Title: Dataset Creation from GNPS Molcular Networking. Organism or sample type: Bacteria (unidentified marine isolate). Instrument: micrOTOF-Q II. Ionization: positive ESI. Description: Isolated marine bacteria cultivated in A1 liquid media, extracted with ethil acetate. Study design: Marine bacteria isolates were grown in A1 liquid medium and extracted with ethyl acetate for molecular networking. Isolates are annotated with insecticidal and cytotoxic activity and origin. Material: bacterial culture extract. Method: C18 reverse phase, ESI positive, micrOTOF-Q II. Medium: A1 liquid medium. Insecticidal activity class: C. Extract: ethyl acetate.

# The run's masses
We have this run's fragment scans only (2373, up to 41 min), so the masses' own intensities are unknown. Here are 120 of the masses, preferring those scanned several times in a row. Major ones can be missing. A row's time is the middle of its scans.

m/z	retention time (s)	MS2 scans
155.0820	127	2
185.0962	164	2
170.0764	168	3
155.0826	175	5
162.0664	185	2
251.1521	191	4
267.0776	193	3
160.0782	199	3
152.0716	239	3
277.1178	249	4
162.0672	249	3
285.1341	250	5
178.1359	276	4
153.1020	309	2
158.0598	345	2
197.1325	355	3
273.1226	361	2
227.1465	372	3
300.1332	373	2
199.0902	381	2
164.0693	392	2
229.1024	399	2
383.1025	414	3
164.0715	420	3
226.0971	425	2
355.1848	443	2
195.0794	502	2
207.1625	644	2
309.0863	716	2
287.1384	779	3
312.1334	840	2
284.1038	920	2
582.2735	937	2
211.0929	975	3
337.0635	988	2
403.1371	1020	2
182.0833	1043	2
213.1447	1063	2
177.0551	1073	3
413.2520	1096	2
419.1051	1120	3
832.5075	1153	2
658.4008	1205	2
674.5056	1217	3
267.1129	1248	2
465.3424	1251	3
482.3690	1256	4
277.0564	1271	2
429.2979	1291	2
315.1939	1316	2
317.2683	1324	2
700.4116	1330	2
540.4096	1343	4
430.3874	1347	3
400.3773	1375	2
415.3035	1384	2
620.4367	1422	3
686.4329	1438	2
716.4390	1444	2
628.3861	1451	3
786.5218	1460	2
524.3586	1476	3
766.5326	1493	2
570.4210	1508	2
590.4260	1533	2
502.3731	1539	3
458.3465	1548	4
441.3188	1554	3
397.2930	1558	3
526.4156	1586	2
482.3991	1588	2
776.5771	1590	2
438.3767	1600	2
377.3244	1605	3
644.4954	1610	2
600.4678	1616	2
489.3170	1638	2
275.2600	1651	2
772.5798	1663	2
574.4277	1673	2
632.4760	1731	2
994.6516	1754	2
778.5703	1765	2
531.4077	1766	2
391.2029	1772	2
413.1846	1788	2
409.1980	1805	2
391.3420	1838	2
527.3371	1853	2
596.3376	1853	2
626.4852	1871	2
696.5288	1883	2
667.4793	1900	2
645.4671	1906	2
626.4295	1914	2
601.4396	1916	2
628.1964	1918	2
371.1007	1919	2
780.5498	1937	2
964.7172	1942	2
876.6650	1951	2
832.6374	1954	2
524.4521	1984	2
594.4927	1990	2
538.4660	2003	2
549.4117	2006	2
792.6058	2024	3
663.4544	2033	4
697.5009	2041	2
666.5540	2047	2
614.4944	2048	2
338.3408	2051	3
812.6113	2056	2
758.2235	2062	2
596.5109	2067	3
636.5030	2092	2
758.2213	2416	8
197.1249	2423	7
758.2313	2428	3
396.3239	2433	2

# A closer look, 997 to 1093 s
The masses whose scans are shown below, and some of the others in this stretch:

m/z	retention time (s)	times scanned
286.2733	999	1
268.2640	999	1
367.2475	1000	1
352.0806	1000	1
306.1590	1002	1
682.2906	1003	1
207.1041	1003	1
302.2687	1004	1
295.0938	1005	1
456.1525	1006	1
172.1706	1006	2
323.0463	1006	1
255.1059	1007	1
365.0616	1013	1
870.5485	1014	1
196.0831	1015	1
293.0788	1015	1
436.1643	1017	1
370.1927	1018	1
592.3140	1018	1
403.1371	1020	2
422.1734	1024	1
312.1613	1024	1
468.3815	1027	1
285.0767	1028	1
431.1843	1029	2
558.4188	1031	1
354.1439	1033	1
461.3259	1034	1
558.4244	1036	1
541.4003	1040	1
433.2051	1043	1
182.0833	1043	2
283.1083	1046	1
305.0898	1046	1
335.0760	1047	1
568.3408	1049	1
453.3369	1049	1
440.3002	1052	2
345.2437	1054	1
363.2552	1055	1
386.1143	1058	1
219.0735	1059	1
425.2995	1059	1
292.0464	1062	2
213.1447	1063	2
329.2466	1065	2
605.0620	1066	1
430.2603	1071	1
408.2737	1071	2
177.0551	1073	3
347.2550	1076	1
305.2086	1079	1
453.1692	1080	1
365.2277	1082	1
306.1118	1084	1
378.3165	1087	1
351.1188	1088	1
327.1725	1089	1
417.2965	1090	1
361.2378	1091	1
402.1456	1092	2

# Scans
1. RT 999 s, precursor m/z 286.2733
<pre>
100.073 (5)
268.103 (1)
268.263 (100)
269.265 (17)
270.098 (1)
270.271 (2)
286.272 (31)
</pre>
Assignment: Likely formula C17H35NO2 ([M+H]+, ion C17H36NO2+). Estimated probability 0.91.
Fragment ions: 286.272 precursor; 268.263 C17H34NO+ (H2O lost)

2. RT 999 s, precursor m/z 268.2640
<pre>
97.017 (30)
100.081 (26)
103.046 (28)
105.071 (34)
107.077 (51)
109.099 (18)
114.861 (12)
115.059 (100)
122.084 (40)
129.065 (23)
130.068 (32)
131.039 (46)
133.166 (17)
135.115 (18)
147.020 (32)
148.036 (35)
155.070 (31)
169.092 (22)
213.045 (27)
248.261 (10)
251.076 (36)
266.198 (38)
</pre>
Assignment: Composition C17H34NO+; not identified further. Another ion of the same compound would help confirm this. Much of the strong signal is not assigned to this ion.

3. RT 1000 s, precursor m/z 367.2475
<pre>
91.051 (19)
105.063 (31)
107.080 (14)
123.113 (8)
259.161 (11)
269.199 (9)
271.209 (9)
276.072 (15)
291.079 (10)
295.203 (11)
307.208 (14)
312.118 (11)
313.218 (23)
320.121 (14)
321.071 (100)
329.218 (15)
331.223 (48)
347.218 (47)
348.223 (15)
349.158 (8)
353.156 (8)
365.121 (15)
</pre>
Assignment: Best ion formula, uncertain: C21H35O5+. Much of the strong signal is not assigned to this ion.

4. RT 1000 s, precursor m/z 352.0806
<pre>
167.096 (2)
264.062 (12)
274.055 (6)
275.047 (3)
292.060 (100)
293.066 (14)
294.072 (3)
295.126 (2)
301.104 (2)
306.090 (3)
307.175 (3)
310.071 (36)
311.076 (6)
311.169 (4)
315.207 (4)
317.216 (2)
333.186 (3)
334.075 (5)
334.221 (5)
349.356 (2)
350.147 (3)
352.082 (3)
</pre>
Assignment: Best ion formula, uncertain: C19H14NO6+. Estimated probability 0.78.
Fragment ions: 352.082 precursor; 310.071 C17H12NO5+ (C2H2O lost); 292.060 C17H10NO4+ (C2H4O2 lost); 264.062 C16H10NO3+ (C3H4O3 lost)

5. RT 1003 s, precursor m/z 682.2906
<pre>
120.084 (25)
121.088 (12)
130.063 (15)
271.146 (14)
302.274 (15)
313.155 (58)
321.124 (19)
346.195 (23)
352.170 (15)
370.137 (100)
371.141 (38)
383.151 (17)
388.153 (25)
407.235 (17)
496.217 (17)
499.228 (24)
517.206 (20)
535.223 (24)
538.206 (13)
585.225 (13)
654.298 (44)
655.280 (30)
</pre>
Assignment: Neutral losses: HCN to 655.280, CO to 654.298.

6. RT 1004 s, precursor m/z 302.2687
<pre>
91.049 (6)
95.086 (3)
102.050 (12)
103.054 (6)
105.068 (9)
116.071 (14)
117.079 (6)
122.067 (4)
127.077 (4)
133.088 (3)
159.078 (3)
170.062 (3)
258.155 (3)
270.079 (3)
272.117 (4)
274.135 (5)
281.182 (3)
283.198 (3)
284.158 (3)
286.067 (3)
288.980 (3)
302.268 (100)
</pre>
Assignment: Fragments with one fitting formula: 116.071 C5H10NO2+, 95.086 C7H11+.

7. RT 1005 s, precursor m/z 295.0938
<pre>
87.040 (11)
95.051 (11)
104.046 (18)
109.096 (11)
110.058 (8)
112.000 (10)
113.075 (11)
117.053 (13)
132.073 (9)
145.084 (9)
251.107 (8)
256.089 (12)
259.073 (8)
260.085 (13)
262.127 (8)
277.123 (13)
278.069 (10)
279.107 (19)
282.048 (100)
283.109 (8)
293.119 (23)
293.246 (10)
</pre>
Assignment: Fragments with one fitting formula: 117.053 C5H9O3+, 95.051 C6H7O+.

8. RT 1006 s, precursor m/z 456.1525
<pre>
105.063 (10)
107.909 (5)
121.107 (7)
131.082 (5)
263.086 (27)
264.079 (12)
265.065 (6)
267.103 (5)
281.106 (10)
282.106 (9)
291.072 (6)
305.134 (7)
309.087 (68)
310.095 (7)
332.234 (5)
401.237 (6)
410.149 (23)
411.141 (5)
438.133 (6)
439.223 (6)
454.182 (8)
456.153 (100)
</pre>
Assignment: Neutral losses: C6H10O4 to 310.095.

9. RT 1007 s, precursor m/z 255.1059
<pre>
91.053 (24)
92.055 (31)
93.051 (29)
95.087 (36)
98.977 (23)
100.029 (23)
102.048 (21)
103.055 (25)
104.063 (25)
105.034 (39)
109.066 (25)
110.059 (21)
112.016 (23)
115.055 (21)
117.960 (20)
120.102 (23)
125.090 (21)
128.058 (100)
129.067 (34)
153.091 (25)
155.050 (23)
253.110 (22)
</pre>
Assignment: The ion at 128.058 would be the monomer if this is a proton-bound dimer. Neutral losses: C6H10O5 to 93.051. Fragments with one fitting formula: 120.102 C5H14NO2+, 95.087 C7H11+.

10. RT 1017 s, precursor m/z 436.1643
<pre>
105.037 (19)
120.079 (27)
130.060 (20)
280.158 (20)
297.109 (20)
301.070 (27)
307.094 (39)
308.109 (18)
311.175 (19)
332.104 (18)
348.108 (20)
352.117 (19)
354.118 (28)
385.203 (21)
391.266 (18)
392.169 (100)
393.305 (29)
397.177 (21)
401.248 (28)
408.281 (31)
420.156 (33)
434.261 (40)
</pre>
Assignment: Neutral losses: CO2 to 392.169.

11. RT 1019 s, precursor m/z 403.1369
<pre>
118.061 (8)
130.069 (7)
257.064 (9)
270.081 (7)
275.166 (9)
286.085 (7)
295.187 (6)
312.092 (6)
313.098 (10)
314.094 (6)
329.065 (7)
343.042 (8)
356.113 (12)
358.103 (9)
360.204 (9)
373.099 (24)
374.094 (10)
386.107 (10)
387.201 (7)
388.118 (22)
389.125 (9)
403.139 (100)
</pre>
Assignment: Neutral losses: NH3 to 386.107.

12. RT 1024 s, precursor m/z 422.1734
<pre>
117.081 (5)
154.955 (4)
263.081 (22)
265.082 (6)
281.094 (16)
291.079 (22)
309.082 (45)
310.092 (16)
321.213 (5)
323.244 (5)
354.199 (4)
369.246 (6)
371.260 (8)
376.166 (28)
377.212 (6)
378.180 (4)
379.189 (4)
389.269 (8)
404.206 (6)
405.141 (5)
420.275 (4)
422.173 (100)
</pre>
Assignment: Neutral losses: CH2O2 to 376.166. Candidate ion formulas, none certain: C23H24N3O5+ 0.28.

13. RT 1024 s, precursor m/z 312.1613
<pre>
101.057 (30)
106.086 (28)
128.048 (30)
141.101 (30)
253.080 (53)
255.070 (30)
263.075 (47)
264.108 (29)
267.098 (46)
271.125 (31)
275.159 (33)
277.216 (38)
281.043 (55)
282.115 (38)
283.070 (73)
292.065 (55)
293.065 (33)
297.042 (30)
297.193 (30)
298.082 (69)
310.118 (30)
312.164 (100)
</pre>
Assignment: Fragments with one fitting formula: 106.086 C4H12NO2+.

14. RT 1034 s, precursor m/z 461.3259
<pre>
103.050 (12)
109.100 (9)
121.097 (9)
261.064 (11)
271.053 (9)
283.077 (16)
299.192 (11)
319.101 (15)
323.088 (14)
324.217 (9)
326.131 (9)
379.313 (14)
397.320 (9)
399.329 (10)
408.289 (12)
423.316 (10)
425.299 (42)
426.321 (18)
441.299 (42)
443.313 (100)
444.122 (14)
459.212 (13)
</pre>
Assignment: Best ion formula, uncertain: C28H45O5+.

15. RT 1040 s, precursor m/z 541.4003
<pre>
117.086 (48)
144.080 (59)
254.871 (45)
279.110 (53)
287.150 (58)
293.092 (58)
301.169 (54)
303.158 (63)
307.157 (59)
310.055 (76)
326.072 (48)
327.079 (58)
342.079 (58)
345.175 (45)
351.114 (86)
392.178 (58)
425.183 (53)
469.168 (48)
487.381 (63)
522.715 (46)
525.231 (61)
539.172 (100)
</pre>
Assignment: Best ion formula, uncertain: C31H54N2NaO4+. Another ion of the same compound would help confirm this. Much of the strong signal is not assigned to this ion.

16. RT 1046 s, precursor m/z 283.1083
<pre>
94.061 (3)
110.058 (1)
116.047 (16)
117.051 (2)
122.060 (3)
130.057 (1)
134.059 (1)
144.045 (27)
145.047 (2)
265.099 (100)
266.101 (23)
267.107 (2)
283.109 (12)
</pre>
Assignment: Best ion formula, uncertain: C16H15N2O3+. Estimated probability 0.68.
Fragment ions: 283.109 precursor; 265.099 C16H13N2O2+ (H2O lost); 144.045 C9H6NO+; 116.047 C8H6N+

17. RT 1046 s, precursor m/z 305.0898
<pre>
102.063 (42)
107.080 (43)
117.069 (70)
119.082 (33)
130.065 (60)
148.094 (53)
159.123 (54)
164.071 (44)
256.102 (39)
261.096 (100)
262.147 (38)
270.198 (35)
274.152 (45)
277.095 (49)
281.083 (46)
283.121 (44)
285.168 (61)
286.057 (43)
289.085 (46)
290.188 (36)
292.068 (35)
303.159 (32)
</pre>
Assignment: Neutral losses: CO to 277.095, CO2 to 261.096, C2H8NO4P to 164.071.

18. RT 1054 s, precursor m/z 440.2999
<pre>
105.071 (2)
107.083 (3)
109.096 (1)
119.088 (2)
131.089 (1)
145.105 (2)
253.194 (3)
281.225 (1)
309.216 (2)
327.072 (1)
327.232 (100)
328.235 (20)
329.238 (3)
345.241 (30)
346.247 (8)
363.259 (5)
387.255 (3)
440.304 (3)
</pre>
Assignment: Likely formula C24H38O6 ([M+NH4]+, ion C24H42NO6+). Estimated probability 0.99. Class: Steroids and steroid derivatives.
Fragment ions: 345.241 C22H33O3+; 327.232 C22H31O2+

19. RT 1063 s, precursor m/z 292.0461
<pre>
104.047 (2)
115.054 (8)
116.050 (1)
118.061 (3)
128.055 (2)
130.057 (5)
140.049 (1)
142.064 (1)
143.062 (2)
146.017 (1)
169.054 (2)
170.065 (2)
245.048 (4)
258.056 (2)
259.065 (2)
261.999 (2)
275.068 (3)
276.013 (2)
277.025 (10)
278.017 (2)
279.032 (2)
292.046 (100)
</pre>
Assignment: Neutral losses: H2S to 258.056.

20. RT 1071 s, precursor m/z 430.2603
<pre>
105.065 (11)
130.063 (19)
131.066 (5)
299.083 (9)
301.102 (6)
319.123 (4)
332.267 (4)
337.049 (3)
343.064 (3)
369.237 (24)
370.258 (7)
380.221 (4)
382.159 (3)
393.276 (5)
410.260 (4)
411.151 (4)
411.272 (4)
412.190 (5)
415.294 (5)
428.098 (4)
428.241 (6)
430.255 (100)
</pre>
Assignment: Best ion formula, uncertain: C23H37NNaO5+. Another ion of the same compound would help confirm this.

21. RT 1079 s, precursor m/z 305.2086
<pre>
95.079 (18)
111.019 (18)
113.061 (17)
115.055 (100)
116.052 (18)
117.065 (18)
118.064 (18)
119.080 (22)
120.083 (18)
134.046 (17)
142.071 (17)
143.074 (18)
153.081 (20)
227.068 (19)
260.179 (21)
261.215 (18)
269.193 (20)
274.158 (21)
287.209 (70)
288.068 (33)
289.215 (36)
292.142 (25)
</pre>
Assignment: Best ion formula, uncertain: C19H29O3+. A better scan would help confirm this. Much of the strong signal is not assigned to this ion.

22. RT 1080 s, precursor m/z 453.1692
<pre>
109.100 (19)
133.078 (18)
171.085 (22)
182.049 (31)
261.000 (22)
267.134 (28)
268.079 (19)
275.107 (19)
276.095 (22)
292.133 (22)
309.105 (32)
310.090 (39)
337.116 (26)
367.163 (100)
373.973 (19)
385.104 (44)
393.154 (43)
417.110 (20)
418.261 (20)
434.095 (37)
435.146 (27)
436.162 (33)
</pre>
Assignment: Neutral losses: C5H8 to 385.104, C3H2O3 to 367.163.

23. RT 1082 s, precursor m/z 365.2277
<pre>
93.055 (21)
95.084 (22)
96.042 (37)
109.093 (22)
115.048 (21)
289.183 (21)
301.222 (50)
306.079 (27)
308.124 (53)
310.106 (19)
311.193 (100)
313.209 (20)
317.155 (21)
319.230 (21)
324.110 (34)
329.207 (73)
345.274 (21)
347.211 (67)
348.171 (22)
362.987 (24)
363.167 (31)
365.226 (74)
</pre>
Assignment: Neutral losses: 2 H2O to 329.207, 3 H2O to 311.193.

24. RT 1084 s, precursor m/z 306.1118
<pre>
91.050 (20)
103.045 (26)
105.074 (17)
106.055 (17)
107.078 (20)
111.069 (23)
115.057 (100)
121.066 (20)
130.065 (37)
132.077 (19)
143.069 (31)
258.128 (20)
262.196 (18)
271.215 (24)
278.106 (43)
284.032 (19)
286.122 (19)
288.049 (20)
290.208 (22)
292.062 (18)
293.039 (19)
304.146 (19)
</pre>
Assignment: Not annotated.

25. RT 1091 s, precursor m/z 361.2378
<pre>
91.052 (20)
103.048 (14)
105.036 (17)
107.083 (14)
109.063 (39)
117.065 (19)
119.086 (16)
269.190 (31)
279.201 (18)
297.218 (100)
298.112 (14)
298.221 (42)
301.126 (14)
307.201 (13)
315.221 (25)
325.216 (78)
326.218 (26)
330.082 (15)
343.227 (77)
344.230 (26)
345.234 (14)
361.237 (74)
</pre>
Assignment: Composition C22H33O4+; not identified further. Estimated probability 0.97.
Fragment ions: 361.237 precursor; 343.227 C22H31O3+ (H2O lost); 325.216 C22H29O2+ (2 H2O lost); 307.201 C22H27O+ (3 H2O lost); 297.218 C21H29O+ (CH2O2 + H2O lost); 269.190 C19H25O+ (C3H8O3 lost); 119.086 C9H11+; 109.063 C7H9O+; 107.083 C8H11+; 91.052 C7H7+

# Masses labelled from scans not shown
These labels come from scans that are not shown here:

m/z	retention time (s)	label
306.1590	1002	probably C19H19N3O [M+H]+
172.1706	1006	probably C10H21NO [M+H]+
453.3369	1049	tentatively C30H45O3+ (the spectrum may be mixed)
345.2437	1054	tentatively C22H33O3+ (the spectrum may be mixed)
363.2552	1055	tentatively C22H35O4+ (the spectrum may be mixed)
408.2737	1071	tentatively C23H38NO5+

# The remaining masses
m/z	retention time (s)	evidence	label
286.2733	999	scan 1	probably C17H35NO2 [M+H]+
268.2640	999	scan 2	probably C17H34NO+ (the spectrum may be mixed)
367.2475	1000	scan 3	tentatively C21H35O5+ (the spectrum may be mixed)
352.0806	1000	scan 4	tentatively C19H14NO6+
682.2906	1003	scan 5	no label
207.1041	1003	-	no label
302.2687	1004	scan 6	no label
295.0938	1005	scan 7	no label
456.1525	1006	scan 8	no label
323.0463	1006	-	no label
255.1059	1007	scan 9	no label
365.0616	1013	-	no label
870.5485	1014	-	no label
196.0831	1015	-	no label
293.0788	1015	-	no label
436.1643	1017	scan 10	no label
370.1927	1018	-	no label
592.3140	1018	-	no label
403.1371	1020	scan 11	no label
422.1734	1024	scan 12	no label
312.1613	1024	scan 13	no label
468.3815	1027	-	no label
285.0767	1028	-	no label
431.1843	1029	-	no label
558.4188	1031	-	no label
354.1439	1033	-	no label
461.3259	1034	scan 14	tentatively C28H45O5+
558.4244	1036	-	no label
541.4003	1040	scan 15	tentatively C31H54N2NaO4+ (the spectrum may be mixed)
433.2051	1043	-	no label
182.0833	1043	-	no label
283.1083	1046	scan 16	tentatively C16H15N2O3+
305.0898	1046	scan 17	no label
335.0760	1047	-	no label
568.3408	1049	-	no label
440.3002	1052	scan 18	probably C24H38O6 [M+NH4]+
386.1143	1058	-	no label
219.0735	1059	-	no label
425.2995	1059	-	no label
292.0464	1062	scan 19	no label
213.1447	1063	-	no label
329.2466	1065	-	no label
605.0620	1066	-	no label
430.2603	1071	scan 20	tentatively C23H37NNaO5+
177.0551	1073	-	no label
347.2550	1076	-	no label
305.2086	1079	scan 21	tentatively C19H29O3+ (the spectrum may be mixed)
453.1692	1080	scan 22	no label
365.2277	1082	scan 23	no label
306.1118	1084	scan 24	no label
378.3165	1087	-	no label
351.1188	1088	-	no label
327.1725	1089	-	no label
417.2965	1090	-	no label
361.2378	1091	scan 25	C22H33O4+
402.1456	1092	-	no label